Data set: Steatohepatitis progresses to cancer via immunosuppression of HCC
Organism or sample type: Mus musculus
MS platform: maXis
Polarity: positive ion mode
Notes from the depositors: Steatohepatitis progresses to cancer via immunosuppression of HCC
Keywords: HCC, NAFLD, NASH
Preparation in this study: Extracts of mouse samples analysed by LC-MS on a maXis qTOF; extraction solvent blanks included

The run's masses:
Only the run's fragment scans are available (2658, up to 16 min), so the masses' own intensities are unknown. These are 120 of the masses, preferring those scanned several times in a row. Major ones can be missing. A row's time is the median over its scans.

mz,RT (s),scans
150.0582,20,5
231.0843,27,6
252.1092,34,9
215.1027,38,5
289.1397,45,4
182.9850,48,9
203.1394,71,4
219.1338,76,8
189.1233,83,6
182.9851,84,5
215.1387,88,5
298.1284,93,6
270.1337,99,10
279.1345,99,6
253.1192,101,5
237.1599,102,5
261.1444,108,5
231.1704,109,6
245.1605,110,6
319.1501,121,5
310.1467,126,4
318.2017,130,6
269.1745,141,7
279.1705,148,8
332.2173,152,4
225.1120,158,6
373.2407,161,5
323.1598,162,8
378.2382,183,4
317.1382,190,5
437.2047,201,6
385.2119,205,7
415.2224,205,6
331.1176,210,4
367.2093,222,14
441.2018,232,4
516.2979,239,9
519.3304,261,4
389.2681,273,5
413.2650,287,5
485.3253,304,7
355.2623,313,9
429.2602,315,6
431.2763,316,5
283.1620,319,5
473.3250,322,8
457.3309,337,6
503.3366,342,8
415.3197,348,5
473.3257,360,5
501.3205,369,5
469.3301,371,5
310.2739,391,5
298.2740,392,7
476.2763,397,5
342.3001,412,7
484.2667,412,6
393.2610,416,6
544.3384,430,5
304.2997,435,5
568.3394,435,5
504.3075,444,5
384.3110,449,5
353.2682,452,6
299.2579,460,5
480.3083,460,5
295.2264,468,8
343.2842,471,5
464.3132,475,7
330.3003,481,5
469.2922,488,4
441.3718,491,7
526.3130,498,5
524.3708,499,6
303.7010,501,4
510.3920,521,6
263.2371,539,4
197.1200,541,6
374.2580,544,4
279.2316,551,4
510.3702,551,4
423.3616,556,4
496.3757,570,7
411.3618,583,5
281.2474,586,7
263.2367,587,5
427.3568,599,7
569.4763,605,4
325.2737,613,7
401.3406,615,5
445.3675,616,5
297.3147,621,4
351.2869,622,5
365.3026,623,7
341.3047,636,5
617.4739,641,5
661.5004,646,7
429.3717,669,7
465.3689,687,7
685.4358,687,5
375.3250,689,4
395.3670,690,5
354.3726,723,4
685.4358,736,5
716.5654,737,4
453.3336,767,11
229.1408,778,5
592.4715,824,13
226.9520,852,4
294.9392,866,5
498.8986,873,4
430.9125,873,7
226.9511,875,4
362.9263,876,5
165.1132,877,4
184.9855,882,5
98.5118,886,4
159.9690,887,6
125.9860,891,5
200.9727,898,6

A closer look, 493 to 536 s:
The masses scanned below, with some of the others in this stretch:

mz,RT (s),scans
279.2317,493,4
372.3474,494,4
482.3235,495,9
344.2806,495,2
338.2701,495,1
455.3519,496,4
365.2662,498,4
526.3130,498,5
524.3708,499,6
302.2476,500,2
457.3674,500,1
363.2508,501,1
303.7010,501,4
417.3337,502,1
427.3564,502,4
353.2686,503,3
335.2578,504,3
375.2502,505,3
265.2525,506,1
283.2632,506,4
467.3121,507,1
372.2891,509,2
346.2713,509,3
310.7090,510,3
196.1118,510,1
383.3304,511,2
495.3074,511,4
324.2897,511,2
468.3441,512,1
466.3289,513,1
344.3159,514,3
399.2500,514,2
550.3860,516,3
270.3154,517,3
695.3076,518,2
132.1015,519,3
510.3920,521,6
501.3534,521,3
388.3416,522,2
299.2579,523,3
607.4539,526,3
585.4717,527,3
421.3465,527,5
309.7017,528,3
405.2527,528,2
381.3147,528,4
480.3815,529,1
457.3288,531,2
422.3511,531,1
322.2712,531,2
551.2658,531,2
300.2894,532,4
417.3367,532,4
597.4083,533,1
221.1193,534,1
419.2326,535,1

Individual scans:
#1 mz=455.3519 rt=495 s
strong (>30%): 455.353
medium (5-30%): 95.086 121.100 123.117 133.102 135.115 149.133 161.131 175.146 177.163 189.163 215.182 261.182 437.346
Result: Composition C30H47O3+; not identified further.

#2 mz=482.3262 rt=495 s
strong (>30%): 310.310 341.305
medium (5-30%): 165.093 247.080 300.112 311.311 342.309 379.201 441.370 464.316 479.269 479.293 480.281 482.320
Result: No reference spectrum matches. Tentative formulas, best first: C30H44NO4+ 0.75. Top candidate: [M+H]+ of C30H43NO4. Neutral losses: H2O to 464.316.

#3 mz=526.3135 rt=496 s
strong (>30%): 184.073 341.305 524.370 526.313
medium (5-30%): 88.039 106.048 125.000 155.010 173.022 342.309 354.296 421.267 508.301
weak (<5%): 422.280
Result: Tentatively the lipid LPS 18:0 (C24H48NO9P, [M+H]+). Confidence 0.55.
Peak formulas, by exact mass: 526.313 C24H49NO9P+ precursor; 508.301 C24H47NO8P+ (loss of H2O); 341.305 C21H41O3+; 184.073 C5H15NO4P+; 173.022 C3H10O6P+; 155.010 C3H8O5P+; 125.000 C2H6O4P+; 88.039 C3H6NO2+

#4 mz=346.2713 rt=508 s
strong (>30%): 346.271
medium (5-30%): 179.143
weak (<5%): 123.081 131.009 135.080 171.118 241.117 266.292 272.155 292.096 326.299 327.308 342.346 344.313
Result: Tentative composition C20H37NNaO2+. This scan alone may not settle the call.

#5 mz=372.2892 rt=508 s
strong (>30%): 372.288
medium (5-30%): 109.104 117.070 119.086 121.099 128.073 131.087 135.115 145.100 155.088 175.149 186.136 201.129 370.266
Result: Tentative composition C24H38NO2+.

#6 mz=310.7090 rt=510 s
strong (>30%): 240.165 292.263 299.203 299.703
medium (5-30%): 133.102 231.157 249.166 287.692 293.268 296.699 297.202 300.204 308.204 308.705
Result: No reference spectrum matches. No formula scored well.

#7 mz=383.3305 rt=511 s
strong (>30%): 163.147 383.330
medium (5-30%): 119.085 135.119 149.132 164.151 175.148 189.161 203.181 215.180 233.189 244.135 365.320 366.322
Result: Composition C27H43O+; not identified further. This scan alone may not settle the call. Confidence 0.90.
Peak formulas, by exact mass: 383.330 C27H43O+ precursor; 365.320 C27H41+ (loss of H2O); 215.180 C16H23+; 175.148 C13H19+; 163.147 C12H19+; 149.132 C11H17+; 119.085 C9H11+

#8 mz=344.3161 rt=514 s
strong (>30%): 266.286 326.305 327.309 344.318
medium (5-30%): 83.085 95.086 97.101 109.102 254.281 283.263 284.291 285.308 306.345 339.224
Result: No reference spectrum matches. No formula scored well. Neutral losses: H2O to 326.305. By mass alone: 109.102 C8H13+, 97.101 C7H13+, 95.086 C7H11+.

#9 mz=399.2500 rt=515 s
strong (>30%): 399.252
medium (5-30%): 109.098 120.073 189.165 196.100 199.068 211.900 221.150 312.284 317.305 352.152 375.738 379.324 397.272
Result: Tentative composition C23H36NaO4+.

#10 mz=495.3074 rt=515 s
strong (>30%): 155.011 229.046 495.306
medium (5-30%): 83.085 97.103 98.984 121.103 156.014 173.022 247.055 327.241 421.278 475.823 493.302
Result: Tentatively the lipid LPG O-18:2 (C24H47O8P, [M+H]+). Confidence 0.58.
Peak formulas, by exact mass: 155.011 C3H8O5P+; 98.984 H4O4P+; 83.085 C6H11+

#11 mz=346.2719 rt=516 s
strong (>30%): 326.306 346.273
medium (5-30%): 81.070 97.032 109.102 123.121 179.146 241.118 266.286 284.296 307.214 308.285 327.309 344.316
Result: Tentative composition C20H37NNaO2+. This scan alone may not settle the call. Much of the strong signal is not assigned to this ion.

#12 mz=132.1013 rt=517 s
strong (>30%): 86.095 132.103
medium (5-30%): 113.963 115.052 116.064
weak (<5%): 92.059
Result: Tentative composition C6H14NO2+.

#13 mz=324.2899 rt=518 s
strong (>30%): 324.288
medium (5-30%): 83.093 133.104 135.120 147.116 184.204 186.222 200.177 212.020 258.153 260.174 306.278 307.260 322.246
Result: Composition C20H38NO2+; not identified further.

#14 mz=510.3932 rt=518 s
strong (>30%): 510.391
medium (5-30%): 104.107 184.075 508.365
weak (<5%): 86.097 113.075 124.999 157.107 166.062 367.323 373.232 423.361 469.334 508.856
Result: Tentative composition C26H57NO6P+.

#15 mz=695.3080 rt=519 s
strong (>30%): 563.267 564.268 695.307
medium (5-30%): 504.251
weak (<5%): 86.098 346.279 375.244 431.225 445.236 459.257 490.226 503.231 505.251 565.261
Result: [M+H]+ of C39H42N4O8; a weak lead is C=Cc1c(C)c2cc3[nH]c(cc4nc(cc5nc(cc1[nH]2)C(C)=C5CCC(=O)OC1OC(CO)C(O)C1O)C(CCC(=O)O)=C4C)c(C)c3C=C or something close to it. Confidence 0.50.
Candidates for C39H42N4O8 [M+H]+, with the chance of each: C=Cc1c(C)c2cc3[nH]c(cc4nc(cc5nc(cc1[nH]2)C(C)=C5CCC(=O)OC1OC(CO)C(O)C1O)C(CCC(=O)O)=C4C)c(C)c3C=C 0.41; C=CC1=C(C)C2=CC3=NC(=CC4=NC(=CC5=NC(=CC1=N2)C(C)=C5CC)C(C)=C4CCC(=O)O)C(CCC(=O)OC1OCC(O)C(O)C1O)=C3C (in silico) 0.03; none of these 0.56
Peak formulas, by exact mass: 695.307 C39H43N4O8+ precursor; 445.236 C29H33O4+

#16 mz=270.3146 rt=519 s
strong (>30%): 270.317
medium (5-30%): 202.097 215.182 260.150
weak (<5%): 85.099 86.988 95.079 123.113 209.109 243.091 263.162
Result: Tentative composition C18H40N+. This scan alone may not settle the call.

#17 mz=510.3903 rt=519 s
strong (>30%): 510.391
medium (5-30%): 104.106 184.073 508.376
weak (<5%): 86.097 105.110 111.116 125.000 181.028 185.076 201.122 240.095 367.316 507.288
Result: Likely formula C26H56NO6P ([M+H]+, ion C26H57NO6P+). Confidence 0.94. Class: Glycerophospholipids.
Peak formulas, by exact mass: 510.391 C26H57NO6P+ precursor; 184.073 C5H15NO4P+; 125.000 C2H6O4P+; 111.116 C8H15+; 104.106 C5H14NO+; 86.097 C5H12N+

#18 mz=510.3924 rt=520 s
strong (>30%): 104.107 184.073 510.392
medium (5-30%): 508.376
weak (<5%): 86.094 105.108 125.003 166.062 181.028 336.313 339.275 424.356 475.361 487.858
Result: Likely formula C26H56NO6P ([M+H]+, ion C26H57NO6P+). Confidence 0.94. Class: Glycerophospholipids.
Peak formulas, by exact mass: 510.392 C26H57NO6P+ precursor; 424.356 C22H51NO4P+ (loss of C4H6O2); 184.073 C5H15NO4P+; 166.062 C5H13NO3P+; 104.107 C5H14NO+

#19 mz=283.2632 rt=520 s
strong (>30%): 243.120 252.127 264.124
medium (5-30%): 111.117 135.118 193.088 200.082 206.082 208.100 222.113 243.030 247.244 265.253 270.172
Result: Tentative composition C18H35O2+. Much of the strong signal is not assigned to this ion.

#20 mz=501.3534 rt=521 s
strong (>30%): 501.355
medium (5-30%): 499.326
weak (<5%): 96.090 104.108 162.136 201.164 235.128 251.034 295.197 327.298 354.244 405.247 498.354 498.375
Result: Tentative composition C29H50NaO5+. Another ion of the same compound would help confirm this.

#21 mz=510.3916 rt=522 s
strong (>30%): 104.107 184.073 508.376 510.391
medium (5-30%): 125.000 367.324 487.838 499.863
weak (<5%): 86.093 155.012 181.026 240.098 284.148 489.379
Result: Likely formula C26H56NO6P ([M+H]+, ion C26H57NO6P+). Confidence 0.93. Class: Glycerophospholipids.
Peak formulas, by exact mass: 510.391 C26H57NO6P+ precursor; 184.073 C5H15NO4P+; 181.026 C5H10O5P+; 125.000 C2H6O4P+; 104.107 C5H14NO+

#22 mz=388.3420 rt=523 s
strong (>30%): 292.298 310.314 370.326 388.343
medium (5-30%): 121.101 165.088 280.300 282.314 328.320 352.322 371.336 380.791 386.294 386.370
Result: Tentative composition C22H46NO4+.

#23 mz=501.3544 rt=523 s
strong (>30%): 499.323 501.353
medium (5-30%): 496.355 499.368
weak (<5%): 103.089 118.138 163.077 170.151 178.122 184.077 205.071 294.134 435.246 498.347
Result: Tentative composition C29H50NaO5+. Another ion of the same compound would help confirm this.

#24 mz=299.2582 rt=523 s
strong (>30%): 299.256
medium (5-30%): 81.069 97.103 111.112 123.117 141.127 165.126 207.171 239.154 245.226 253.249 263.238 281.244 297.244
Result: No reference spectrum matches. No formula scored well. Neutral losses: 2 H2O to 263.238. By mass alone: 123.117 C9H15+.

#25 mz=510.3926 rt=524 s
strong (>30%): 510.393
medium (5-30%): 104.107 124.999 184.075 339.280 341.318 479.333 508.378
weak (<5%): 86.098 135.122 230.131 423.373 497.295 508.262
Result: Composition C26H57NO6P+; not identified further.

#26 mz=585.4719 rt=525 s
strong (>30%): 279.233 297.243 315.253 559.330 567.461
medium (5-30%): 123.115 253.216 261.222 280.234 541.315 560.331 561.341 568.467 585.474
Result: Tentative composition C34H65O7+.
Peak formulas, by exact mass: 585.474 C34H65O7+ precursor; 567.461 C34H63O6+ (loss of H2O); 315.253 C18H35O4+; 297.243 C18H33O3+; 279.233 C18H31O2+; 261.222 C18H29O+; 253.216 C16H29O2+

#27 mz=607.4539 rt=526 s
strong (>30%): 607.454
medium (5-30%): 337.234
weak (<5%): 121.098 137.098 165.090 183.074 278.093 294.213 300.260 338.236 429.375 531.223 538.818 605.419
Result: Tentative composition C34H64NaO7+. Confidence 0.79.
Peak formulas, by exact mass: 607.454 C34H64NaO7+ precursor; 337.234 C18H34NaO4+

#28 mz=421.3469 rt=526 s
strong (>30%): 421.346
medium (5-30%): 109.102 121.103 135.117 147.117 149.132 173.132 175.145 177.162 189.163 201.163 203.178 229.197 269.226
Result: Composition C30H45O+; not identified further. This scan alone may not settle the call.

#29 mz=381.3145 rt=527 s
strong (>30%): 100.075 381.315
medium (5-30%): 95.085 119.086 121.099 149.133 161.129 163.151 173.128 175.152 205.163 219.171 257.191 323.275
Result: Tentative composition C27H41O+. This scan alone may not settle the call.

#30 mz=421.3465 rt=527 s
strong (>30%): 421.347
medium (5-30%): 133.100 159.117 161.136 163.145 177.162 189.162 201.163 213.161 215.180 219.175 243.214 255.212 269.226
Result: Composition C30H45O+; not identified further. This scan alone may not settle the call.

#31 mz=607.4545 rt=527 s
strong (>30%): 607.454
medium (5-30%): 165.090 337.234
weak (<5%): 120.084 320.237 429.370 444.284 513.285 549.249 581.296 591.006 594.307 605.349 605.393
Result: Tentative composition C34H64NaO7+.

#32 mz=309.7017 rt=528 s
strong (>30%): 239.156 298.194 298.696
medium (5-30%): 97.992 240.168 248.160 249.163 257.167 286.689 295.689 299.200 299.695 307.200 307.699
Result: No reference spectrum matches. No formula scored well.

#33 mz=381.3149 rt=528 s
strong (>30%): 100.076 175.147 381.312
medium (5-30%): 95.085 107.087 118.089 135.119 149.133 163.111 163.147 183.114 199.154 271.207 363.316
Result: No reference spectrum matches. No formula scored well. By mass alone: 149.133 C11H17+, 100.076 C5H10NO+, 95.085 C7H11+.

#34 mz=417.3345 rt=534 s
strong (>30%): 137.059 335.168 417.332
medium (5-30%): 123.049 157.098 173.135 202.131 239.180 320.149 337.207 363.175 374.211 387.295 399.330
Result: Tentative composition C27H45O3+. This scan alone may not settle the call.

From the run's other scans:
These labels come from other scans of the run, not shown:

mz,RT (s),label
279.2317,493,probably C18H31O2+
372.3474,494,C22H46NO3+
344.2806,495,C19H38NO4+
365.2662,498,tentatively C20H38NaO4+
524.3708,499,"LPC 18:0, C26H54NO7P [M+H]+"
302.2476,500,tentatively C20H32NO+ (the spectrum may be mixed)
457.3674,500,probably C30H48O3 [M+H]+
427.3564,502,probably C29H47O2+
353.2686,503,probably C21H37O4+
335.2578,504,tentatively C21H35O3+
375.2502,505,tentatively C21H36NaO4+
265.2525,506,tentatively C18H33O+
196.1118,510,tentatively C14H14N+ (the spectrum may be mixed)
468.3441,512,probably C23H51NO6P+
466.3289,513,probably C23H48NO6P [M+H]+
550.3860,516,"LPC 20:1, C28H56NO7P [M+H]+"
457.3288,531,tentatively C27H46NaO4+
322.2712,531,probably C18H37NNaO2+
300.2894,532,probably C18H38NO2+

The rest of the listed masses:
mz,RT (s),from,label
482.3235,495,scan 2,unassigned
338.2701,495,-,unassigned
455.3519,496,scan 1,probably C30H47O3+
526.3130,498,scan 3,"tentatively LPS 18:0, C24H48NO9P [M+H]+"
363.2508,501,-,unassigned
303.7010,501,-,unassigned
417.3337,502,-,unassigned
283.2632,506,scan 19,tentatively C18H35O2+ (the spectrum may be mixed)
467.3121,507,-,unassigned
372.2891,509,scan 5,tentatively C24H38NO2+
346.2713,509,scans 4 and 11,tentatively C20H37NNaO2+
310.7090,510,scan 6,unassigned
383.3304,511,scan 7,probably C27H43O+
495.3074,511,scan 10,"tentatively LPG O-18:2, C24H47O8P [M+H]+"
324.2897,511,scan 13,probably C20H38NO2+
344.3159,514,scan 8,unassigned
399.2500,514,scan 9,tentatively C23H36NaO4+
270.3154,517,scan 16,tentatively C18H40N+
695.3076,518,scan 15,"tentatively C=Cc1c(C)c2cc3[nH]c(cc4nc(cc5nc(cc1[nH]2)C(C)=C5CCC(=O)OC1OC(CO)C(O)C1O)C(CCC(=O)O)=C4C)c(C)c3C=C or an isomer, C39H42N4O8 [M+H]+"
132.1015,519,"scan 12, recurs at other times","tentatively C6H14NO2+ (perhaps background, or a peak's tail)"
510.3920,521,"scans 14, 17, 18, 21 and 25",probably C26H56NO6P [M+H]+
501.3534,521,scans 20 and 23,tentatively C29H50NaO5+
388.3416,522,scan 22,tentatively C22H46NO4+
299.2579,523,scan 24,unassigned
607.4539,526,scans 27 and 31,tentatively C34H64NaO7+
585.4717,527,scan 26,tentatively C34H65O7+
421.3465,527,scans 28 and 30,probably C30H45O+
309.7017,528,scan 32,unassigned
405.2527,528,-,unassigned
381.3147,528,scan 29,tentatively C27H41O+
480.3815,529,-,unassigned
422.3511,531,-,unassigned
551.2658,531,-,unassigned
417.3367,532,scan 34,tentatively C27H45O3+
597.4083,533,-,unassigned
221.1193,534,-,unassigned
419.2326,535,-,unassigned